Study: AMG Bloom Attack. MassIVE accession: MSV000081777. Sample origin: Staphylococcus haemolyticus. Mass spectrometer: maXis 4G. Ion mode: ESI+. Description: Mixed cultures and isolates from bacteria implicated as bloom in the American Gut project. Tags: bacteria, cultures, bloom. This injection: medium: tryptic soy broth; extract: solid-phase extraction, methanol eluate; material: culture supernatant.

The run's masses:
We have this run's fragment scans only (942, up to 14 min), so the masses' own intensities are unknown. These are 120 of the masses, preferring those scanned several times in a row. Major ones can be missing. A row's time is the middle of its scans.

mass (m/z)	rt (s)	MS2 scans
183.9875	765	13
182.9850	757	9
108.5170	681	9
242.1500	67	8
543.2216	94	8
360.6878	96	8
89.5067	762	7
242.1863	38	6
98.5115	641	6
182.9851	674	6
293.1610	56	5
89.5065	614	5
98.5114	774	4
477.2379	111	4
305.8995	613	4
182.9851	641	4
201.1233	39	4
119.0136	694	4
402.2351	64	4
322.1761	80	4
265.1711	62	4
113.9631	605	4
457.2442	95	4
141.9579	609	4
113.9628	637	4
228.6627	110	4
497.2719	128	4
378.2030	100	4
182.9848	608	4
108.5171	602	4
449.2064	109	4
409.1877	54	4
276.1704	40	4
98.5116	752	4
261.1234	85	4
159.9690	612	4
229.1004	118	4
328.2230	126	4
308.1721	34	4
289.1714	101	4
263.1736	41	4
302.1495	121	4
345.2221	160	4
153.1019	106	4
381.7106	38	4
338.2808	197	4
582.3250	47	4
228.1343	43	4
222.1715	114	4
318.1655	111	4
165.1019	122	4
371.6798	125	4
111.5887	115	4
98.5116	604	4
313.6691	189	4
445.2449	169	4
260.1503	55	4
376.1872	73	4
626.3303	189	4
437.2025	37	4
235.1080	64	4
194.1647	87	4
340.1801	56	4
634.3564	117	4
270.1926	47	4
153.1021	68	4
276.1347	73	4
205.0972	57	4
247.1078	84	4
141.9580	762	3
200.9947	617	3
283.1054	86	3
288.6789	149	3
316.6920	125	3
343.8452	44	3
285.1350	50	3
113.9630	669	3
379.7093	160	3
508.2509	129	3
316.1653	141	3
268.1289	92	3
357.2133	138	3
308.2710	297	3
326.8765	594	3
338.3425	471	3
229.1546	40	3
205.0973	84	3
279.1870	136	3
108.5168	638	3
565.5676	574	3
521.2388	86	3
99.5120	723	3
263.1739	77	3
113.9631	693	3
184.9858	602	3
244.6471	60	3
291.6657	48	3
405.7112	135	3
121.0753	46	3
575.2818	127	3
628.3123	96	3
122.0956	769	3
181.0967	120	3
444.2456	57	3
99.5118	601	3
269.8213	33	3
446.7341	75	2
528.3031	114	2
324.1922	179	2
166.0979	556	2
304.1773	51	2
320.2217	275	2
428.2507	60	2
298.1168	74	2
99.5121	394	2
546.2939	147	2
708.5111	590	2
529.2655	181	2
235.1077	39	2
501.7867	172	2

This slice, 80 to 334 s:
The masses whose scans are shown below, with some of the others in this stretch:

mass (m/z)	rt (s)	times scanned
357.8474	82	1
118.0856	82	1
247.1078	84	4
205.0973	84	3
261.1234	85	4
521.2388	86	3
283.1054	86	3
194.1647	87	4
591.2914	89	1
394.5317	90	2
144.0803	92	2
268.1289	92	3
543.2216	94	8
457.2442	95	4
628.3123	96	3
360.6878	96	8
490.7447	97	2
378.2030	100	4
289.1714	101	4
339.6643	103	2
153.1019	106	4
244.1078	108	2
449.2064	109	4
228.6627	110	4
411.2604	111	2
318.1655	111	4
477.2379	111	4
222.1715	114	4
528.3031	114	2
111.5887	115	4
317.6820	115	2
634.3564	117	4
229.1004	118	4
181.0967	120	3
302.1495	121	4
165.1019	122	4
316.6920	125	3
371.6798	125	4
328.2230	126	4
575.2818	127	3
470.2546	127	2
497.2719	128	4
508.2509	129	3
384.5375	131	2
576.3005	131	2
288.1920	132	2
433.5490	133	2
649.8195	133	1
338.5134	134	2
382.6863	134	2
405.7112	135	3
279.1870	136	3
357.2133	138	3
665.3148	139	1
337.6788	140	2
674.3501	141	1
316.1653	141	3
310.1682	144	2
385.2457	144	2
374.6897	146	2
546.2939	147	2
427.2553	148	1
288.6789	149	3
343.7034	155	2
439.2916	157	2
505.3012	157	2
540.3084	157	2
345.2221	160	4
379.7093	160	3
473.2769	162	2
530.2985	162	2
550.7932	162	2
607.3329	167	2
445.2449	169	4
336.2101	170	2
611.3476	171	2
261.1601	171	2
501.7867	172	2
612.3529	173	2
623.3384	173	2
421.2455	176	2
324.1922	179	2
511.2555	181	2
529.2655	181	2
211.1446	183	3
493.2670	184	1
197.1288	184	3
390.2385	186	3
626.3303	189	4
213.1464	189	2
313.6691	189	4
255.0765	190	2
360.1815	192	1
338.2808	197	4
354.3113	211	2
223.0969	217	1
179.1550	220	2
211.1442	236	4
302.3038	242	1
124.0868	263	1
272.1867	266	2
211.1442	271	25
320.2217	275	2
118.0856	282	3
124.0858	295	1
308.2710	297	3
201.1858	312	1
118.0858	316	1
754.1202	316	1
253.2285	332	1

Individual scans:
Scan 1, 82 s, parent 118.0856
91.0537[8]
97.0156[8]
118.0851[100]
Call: Tentative composition C5H12NO2+. A better scan would help confirm this.

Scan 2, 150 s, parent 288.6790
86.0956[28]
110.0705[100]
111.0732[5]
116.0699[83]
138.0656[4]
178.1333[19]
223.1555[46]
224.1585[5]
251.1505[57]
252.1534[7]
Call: By mass alone: 86.0956 C5H12N+. Possible markers: 86.0956 (leucine or isoleucine immonium).

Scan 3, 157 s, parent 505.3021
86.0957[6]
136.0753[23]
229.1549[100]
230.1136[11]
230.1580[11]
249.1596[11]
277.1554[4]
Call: [M+H]+ of C26H40N4O6; a weak lead is CCC(C)C(NC(=O)C1CCCN1C(=O)C(NC(=O)C(N)Cc1ccc(O)cc1)C(C)CC)C(=O)O or something close to it. Likely class: Polypeptides.
Annotated peaks: 86.0957 = C5H12N+ | 136.0753 = C8H10NO+ | 229.1549 = C11H21N2O3+ | 230.1136 = C9H16N3O4+ | 249.1596 = C14H21N2O2+
Possible structures for C26H40N4O6 [M+H]+ (probability): CCC(C)C(NC(=O)C1CCCN1C(=O)C(NC(=O)C(N)Cc1ccc(O)cc1)C(C)CC)C(=O)O (38%) | CCC(C)C(NC(=O)C1CCCN1C(=O)C(CC(C)C)NC(=O)C(N)Cc1ccc(O)cc1)C(=O)O (in silico) (3%) | CCC(C)C(NC(=O)C(N)Cc1ccc(O)cc1)C(=O)N1CCCC1C(=O)NC(CC(C)C)C(=O)O (in silico) (3%) | other (56%)

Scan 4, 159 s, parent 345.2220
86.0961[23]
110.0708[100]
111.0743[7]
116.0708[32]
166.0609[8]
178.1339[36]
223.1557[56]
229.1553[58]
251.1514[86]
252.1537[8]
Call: Likely magnesium adduct ion: MgC13H34N2O5Na+.

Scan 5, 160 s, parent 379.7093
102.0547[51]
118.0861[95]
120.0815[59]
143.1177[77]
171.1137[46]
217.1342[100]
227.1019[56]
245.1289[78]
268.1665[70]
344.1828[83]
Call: By mass alone: 118.0861 C5H12NO2+, 102.0547 C4H8NO2+.

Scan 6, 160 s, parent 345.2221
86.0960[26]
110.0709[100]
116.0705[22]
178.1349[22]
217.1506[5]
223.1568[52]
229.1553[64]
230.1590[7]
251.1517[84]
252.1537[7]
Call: Likely magnesium adduct ion: MgC13H34N2O5Na+.

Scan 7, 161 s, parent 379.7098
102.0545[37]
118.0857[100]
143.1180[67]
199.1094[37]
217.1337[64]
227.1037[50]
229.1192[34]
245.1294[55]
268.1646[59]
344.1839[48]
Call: By mass alone: 118.0857 C5H12NO2+, 102.0545 C4H8NO2+.

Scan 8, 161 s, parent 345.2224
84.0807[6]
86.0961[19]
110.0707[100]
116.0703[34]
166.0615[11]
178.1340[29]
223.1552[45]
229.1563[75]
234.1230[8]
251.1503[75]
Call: Likely magnesium adduct ion: MgC13H34N2O5Na+.

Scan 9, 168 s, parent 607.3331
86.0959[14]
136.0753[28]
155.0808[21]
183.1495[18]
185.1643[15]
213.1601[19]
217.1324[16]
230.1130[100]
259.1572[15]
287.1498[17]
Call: By mass alone: 86.0959 C5H12N+.

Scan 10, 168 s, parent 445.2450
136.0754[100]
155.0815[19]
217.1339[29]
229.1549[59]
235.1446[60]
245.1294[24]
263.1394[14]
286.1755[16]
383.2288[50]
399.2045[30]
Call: Losses from the precursor: C2H6O to 399.2045.

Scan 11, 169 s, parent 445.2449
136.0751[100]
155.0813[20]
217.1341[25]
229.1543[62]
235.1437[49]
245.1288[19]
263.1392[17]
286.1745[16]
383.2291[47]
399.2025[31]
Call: Losses from the precursor: C2H6O to 399.2025. Candidate ion formulas, none certain: C23H33N4O5+, score 0.10.

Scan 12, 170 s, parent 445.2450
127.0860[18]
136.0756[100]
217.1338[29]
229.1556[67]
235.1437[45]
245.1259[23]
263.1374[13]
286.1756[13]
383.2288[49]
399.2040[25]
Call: Losses from the precursor: C2H6O to 399.2040. Candidate ion formulas, none certain: C23H33N4O5+, score 0.10.

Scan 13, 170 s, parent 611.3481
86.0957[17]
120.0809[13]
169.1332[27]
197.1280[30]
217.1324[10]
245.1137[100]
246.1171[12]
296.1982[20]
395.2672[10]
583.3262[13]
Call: By mass alone: 120.0809 C8H10N+, 86.0957 C5H12N+. Possible markers: 86.0957 (leucine or isoleucine immonium).

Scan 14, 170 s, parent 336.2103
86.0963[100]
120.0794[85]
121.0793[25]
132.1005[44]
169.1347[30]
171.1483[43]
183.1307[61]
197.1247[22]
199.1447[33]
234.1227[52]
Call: By mass alone: 169.1347 C9H17N2O+, 86.0963 C5H12N+. Possible markers: 86.0963 (leucine or isoleucine immonium).

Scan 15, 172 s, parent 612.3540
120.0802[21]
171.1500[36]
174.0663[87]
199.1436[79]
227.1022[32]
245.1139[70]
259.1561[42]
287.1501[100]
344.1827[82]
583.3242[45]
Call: No confident match or formula.

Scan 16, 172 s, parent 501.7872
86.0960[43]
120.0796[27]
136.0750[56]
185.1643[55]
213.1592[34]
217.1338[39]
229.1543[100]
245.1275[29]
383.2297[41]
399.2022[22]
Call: By mass alone: 86.0960 C5H12N+. Possible markers: 86.0960 (leucine or isoleucine immonium).

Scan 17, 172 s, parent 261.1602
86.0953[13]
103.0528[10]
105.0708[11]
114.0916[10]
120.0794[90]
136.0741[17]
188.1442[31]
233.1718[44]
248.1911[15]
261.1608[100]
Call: Tentative composition C15H21N2O2+. Likely class: Carboxylic acids and derivatives.
Annotated peaks: 86.0953 = C5H12N+ (loss of C10H9NO2) | 103.0528 = C8H7+ (loss of C7H14N2O2) | 105.0708 = C8H9+ (loss of C7H12N2O2) | 114.0916 = C6H12NO+ (loss of C9H9NO) | 120.0794 = C8H10N+ (loss of C7H11NO2) | 136.0741 = C8H10NO+ (loss of C7H11NO) | 188.1442 = C13H18N+ (loss of C2H3NO2) | 261.1608 = C15H21N2O2+ precursor

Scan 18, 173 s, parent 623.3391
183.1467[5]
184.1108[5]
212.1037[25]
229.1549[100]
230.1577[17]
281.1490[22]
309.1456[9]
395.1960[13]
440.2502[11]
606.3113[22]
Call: C29H47N6O9+; most likely C29H46N6O9 as [M+H]+. No structure assigned.
Annotated peaks: 184.1108 = C13H14N+ | 229.1549 = C11H21N2O3+ | 606.3113 = C29H44N5O9+ (loss of NH3)

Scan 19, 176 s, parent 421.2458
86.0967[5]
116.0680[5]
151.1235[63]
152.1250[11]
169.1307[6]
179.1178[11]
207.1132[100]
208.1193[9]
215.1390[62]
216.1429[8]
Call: C21H33N4O5+; most likely C21H32N4O5 as [M+H]+. No structure assigned. Likely class: Carboxylic acids and derivatives.
Annotated peaks: 86.0967 = C5H12N+ | 151.1235 = C9H15N2+ | 179.1178 = C10H15N2O+ | 207.1132 = C11H15N2O2+ | 215.1390 = C10H19N2O3+

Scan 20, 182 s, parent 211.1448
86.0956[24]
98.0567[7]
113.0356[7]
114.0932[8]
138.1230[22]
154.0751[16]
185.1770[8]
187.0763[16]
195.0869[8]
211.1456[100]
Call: [M+H]+ of C11H18N2O2; a weak lead is Cyclo(proline-leucine), CC(C)CC1NC(=O)C2CCCN2C1=O or something close to it.

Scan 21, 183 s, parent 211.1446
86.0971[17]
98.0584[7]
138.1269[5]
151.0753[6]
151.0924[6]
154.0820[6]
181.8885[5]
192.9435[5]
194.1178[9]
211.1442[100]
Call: Tentative composition C11H19N2O2+.
Annotated peaks: 86.0971 = C5H12N+ (loss of C6H7NO2) | 98.0584 = C5H8NO+ (loss of C6H11NO) | 138.1269 = C9H16N+ (loss of C2H3NO2) | 151.0753 = C9H11O2+ (loss of C2H8N2) | 194.1178 = C11H16NO2+ (loss of NH3) | 211.1442 = C11H19N2O2+ precursor

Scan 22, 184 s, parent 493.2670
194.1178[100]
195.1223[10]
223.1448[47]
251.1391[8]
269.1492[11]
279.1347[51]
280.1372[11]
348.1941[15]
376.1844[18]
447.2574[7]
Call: C24H37N4O7+; most likely C24H36N4O7 as [M+H]+. No structure assigned.
Annotated peaks: 194.1178 = C11H16NO2+ | 223.1448 = C12H19N2O2+ | 251.1391 = C13H19N2O3+ | 269.1492 = C13H21N2O4+ | 279.1347 = C14H19N2O4+ | 376.1844 = C19H26N3O5+ (loss of C5H11NO2) | 447.2574 = C23H35N4O5+ (loss of CH2O2)

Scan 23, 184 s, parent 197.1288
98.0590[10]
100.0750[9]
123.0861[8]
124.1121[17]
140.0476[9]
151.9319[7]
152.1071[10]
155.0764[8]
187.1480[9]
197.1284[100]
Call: Tentative composition C10H17N2O2+.
Annotated peaks: 98.0590 = C5H8NO+ (loss of C5H9NO) | 100.0750 = C5H10NO+ (loss of C5H7NO) | 124.1121 = C8H14N+ (loss of C2H3NO2) | 152.1071 = C9H14NO+ (loss of CH3NO) | 197.1284 = C10H17N2O2+ precursor
Possible structures for C10H16N2O2 [M+H]+ (probability): CC(C)C1C(=O)NC2CCCN2C1=O (7%) | CCCC1NC(=O)C2CCCN2C1=O (4%) | other (89%)

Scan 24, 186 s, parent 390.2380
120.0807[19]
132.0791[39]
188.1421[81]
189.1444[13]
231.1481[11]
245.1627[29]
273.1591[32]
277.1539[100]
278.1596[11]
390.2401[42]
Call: Tentative composition C21H32N3O4+.
Annotated peaks: 120.0807 = C8H10N+ | 132.0791 = C9H10N+ | 188.1421 = C13H18N+ | 231.1481 = C14H19N2O+ (loss of C7H13NO3) | 245.1627 = C15H21N2O+ (loss of C6H11NO3) | 273.1591 = C16H21N2O2+ (loss of C5H11NO2) | 277.1539 = C15H21N2O3+ (loss of C6H11NO) | 390.2401 = C21H32N3O4+ precursor

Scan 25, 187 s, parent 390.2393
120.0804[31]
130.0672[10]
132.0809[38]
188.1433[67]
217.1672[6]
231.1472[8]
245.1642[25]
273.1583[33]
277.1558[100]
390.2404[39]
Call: Tentative composition C21H32N3O4+.
Annotated peaks: 120.0804 = C8H10N+ | 132.0809 = C9H10N+ | 188.1433 = C13H18N+ | 231.1472 = C14H19N2O+ (loss of C7H13NO3) | 245.1642 = C15H21N2O+ (loss of C6H11NO3) | 273.1583 = C16H21N2O2+ (loss of C5H11NO2) | 390.2404 = C21H32N3O4+ precursor

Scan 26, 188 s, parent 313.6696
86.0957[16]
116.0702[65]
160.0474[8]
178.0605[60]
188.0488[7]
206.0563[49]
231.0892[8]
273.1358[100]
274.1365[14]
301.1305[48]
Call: By mass alone: 86.0957 C5H12N+. Possible markers: 86.0957 (leucine or isoleucine immonium).

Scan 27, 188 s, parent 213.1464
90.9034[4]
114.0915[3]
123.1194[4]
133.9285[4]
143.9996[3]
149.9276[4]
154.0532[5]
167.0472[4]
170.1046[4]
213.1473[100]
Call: Tentative composition C10H22NaO3+. This ion alone may not settle the call.

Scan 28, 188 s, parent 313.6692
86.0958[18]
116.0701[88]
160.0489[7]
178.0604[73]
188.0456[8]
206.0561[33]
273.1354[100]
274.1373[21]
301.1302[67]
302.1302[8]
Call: By mass alone: 86.0958 C5H12N+. Possible markers: 86.0958 (leucine or isoleucine immonium).

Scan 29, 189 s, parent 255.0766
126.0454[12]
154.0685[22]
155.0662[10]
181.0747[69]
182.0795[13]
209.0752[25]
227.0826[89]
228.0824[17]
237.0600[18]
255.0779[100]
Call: C14H11N2O3+; most likely C14H10N2O3 as [M+H]+. No structure assigned. A better scan would help confirm this.
Annotated peaks: 181.0747 = C12H9N2+ (loss of C2H2O3) | 227.0826 = C13H11N2O2+ (loss of CO) | 255.0779 = C14H11N2O3+ precursor

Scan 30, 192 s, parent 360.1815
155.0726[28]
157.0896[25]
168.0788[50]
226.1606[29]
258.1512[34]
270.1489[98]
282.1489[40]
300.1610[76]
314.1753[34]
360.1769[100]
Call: Tentative composition C20H26NO5+.
Annotated peaks: 168.0788 = C12H10N+ (loss of C8H16O5) | 226.1606 = C16H20N+ (loss of C4H6O5) | 270.1489 = C17H20NO2+ (loss of C3H6O3) | 282.1489 = C18H20NO2+ (loss of C2H6O3) | 300.1610 = C18H22NO3+ (loss of C2H4O2) | 314.1753 = C19H24NO3+ (loss of CH2O2) | 360.1769 = C20H26NO5+ precursor

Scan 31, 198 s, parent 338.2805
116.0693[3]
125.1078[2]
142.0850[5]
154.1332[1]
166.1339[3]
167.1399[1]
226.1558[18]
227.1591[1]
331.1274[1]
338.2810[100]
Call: Tentative composition C19H36N3O2+.
Annotated peaks: 116.0693 = C5H10NO2+ | 125.1078 = C7H13N2+ | 142.0850 = C7H12NO2+ (loss of C12H24N2) | 154.1332 = C8H16N3+ (loss of C11H20O2) | 166.1339 = C9H16N3+ (loss of C10H20O2) | 226.1558 = C11H20N3O2+ (loss of C8H16) | 338.2810 = C19H36N3O2+ precursor

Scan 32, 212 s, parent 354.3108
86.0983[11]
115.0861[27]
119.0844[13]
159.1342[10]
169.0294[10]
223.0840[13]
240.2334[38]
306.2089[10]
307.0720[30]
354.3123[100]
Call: By mass alone: 115.0861 C5H11N2O+.

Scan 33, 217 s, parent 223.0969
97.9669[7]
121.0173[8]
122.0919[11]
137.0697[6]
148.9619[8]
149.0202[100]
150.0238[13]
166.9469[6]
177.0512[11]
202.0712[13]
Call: C12H15O4+; most likely C12H14O4 as [M+H]+. No structure assigned. Some main peaks are unassigned, so the spectrum may be mixed.

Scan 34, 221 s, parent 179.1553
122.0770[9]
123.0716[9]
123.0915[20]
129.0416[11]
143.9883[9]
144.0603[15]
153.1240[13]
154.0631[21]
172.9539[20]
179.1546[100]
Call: Ion formula C11H19N2+; adduct and structure open. A better scan would help confirm this.

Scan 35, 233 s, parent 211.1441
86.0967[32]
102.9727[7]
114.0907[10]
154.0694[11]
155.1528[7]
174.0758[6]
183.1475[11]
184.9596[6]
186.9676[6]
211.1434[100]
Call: [M+H]+ of C11H18N2O2; a weak lead is Cyclo(proline-leucine), CC(C)CC1NC(=O)C2CCCN2C1=O or something close to it.

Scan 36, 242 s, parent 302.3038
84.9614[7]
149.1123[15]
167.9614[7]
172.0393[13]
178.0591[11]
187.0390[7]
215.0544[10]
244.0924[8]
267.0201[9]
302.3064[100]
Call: Ion formula C18H40NO2+; adduct and structure open. A better scan would help confirm this.

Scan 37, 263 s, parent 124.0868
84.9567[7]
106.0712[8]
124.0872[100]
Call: Ion formula C6H10N3+; adduct and structure open. A better scan would help confirm this.

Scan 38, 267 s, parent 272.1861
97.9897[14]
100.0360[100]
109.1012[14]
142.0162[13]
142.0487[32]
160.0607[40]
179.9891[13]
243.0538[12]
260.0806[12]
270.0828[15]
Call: Tentative composition C14H26NO4+. Some main peaks are unassigned, so the spectrum may be mixed.

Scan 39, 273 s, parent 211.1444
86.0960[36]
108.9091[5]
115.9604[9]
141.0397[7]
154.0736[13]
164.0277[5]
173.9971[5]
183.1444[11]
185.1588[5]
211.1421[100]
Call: C11H19N2O2+; most likely C11H18N2O2 as [M+H]+. No structure assigned.

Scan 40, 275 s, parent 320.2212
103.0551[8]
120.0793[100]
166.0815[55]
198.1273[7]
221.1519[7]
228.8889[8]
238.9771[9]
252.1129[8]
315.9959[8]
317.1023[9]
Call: Likely Phe-C10:0, CCCCCCCCCC(=O)NC(Cc1ccccc1)C(=O)O or a close isomer (C19H29NO3, [M+H]+). Likely class: Carboxylic acids and derivatives.
Annotated peaks: 103.0551 = C8H7+ | 120.0793 = C8H10N+ | 221.1519 = C14H21O2+ (loss of C5H9NO)
Possible structures for C19H29NO3 [M+H]+ (probability): Phe-C10:0, CCCCCCCCCC(=O)NC(Cc1ccccc1)C(=O)O (31%) | 2-(3,7-dimethyloctanoylamino)-3-phenylpropanoic acid, CC(C)CCCC(C)CC(=O)NC(Cc1ccccc1)C(=O)O (15%) | other (54%)

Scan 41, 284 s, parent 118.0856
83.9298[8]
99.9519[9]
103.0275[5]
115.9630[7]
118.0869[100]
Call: Tentative composition C5H12NO2+. A better scan would help confirm this.

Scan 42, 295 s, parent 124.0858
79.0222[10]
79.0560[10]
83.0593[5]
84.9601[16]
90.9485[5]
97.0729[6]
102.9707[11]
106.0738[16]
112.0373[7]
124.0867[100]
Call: Tentative composition C6H10N3+. A better scan would help confirm this.

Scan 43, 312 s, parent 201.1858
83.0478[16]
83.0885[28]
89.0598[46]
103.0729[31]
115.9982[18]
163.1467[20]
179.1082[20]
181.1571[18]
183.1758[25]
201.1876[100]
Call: Losses from the precursor: H2O to 183.1758. By mass alone: 89.0598 C4H9O2+. Possible markers: 89.0598 (polyethylene glycol unit).

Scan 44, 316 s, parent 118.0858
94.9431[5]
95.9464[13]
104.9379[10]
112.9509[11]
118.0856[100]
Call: Tentative composition C5H12NO2+. A better scan would help confirm this.

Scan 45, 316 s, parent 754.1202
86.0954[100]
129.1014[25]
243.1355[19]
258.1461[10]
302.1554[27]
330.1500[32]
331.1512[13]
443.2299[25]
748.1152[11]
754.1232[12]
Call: By mass alone: 86.0954 C5H12N+. Possible markers: 86.0954 (leucine or isoleucine immonium).

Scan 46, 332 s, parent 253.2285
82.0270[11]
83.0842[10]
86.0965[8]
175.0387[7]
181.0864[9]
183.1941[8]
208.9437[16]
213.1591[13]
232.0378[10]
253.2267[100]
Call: By mass alone: 86.0965 C5H12N+, 83.0842 C6H11+. Possible markers: 86.0965 (leucine or isoleucine immonium).

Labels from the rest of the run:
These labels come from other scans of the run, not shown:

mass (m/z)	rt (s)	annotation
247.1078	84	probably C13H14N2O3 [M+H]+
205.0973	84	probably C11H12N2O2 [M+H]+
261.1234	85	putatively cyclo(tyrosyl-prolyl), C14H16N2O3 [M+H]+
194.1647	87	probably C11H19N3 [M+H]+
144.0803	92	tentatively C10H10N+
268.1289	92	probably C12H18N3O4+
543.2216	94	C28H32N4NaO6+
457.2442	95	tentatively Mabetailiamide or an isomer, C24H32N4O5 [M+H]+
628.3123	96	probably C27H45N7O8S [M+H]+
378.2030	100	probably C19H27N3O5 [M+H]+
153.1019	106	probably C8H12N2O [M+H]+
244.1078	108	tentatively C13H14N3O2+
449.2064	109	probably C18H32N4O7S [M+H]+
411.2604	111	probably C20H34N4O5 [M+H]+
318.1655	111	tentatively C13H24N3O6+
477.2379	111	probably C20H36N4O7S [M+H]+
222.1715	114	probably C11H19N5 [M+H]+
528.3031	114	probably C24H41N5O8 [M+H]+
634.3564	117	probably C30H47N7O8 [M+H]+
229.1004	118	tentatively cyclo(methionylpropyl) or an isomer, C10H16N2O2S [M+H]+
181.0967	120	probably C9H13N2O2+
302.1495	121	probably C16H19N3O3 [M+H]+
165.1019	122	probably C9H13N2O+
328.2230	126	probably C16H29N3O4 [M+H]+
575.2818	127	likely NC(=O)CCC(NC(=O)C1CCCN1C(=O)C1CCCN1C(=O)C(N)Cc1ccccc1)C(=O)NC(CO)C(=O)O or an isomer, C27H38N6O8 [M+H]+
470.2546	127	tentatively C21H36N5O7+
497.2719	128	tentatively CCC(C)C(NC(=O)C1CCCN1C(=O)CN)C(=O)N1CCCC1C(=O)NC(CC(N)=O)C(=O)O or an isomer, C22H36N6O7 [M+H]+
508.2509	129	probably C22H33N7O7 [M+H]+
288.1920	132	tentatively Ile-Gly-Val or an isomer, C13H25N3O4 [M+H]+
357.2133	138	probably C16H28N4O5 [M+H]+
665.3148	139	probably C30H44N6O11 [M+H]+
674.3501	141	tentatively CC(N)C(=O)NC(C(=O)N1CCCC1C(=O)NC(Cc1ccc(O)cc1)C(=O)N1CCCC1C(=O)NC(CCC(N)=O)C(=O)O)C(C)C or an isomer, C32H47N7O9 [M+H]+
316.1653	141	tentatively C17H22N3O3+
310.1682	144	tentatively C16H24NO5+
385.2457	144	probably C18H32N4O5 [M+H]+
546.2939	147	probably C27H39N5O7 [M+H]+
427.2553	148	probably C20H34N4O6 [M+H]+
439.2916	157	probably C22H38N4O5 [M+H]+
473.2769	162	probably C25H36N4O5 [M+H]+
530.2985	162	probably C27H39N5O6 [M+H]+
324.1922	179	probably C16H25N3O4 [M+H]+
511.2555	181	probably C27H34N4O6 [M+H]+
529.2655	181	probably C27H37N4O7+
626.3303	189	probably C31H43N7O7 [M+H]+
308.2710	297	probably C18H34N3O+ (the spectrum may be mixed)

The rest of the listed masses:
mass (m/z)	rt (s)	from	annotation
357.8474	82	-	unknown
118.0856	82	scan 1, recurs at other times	tentatively C5H12NO2+ (perhaps background, or a peak's tail)
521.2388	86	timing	probably [2M+H]+ of the molecule that gives 261.1234 (putatively cyclo(tyrosyl-prolyl))
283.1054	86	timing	probably [M+Na]+ of the molecule that gives 261.1234 (putatively cyclo(tyrosyl-prolyl))
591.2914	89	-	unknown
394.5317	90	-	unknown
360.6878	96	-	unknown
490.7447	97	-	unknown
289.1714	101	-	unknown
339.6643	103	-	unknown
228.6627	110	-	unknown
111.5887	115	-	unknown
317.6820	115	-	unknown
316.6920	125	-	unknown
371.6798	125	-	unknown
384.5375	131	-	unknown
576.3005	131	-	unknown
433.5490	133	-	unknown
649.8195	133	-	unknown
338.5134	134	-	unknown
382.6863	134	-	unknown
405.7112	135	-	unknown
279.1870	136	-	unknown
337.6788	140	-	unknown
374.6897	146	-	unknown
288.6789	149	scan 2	unknown
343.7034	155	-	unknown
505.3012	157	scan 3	tentatively CCC(C)C(NC(=O)C1CCCN1C(=O)C(NC(=O)C(N)Cc1ccc(O)cc1)C(C)CC)C(=O)O or an isomer, C26H40N4O6 [M+H]+
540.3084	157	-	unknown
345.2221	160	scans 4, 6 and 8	probably a magnesium adduct ion
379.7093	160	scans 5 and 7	unknown
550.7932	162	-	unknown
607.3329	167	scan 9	unknown
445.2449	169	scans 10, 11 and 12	unknown
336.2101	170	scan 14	unknown
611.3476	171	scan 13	unknown
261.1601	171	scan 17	tentatively C15H21N2O2+
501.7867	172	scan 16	unknown
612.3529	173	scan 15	unknown
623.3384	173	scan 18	probably C29H46N6O9 [M+H]+
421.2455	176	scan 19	probably C21H32N4O5 [M+H]+
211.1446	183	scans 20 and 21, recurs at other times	tentatively Cyclo(proline-leucine) or an isomer, C11H18N2O2 [M+H]+ (perhaps background, or a peak's tail)
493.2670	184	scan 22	probably C24H36N4O7 [M+H]+
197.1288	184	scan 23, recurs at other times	tentatively C10H17N2O2+ (perhaps background, or a peak's tail)
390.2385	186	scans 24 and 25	tentatively C21H32N3O4+
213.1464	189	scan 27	tentatively C10H22NaO3+
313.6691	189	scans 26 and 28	unknown
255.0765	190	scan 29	probably C14H10N2O3 [M+H]+
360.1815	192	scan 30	tentatively C20H26NO5+
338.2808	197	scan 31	tentatively C19H36N3O2+
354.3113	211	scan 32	unknown
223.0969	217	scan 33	probably C12H14O4 [M+H]+ (the spectrum may be mixed)
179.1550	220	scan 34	probably C11H19N2+
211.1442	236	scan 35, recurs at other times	tentatively Cyclo(proline-leucine) or an isomer, C11H18N2O2 [M+H]+ (perhaps background, or a peak's tail)
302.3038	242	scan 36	probably C18H40NO2+
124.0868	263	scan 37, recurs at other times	probably C6H10N3+ (perhaps background, or a peak's tail)
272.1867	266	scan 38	tentatively C14H26NO4+ (the spectrum may be mixed)
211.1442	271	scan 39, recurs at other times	probably C11H18N2O2 [M+H]+ (perhaps background, or a peak's tail)
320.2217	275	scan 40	likely Phe-C10:0 or an isomer, C19H29NO3 [M+H]+
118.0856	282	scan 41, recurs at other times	tentatively C5H12NO2+ (perhaps background, or a peak's tail)
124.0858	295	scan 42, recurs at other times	tentatively C6H10N3+ (perhaps background, or a peak's tail)
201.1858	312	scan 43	unknown
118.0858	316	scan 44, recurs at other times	tentatively C5H12NO2+ (perhaps background, or a peak's tail)
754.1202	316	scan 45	unknown
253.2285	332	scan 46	unknown

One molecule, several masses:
- At 85 s, 3 masses probably come from one molecule, putatively cyclo(tyrosyl-prolyl) (C14H16N2O3): 261.1234 [M+H]+, 283.1054 [M+Na]+ and 521.2388 [2M+H]+.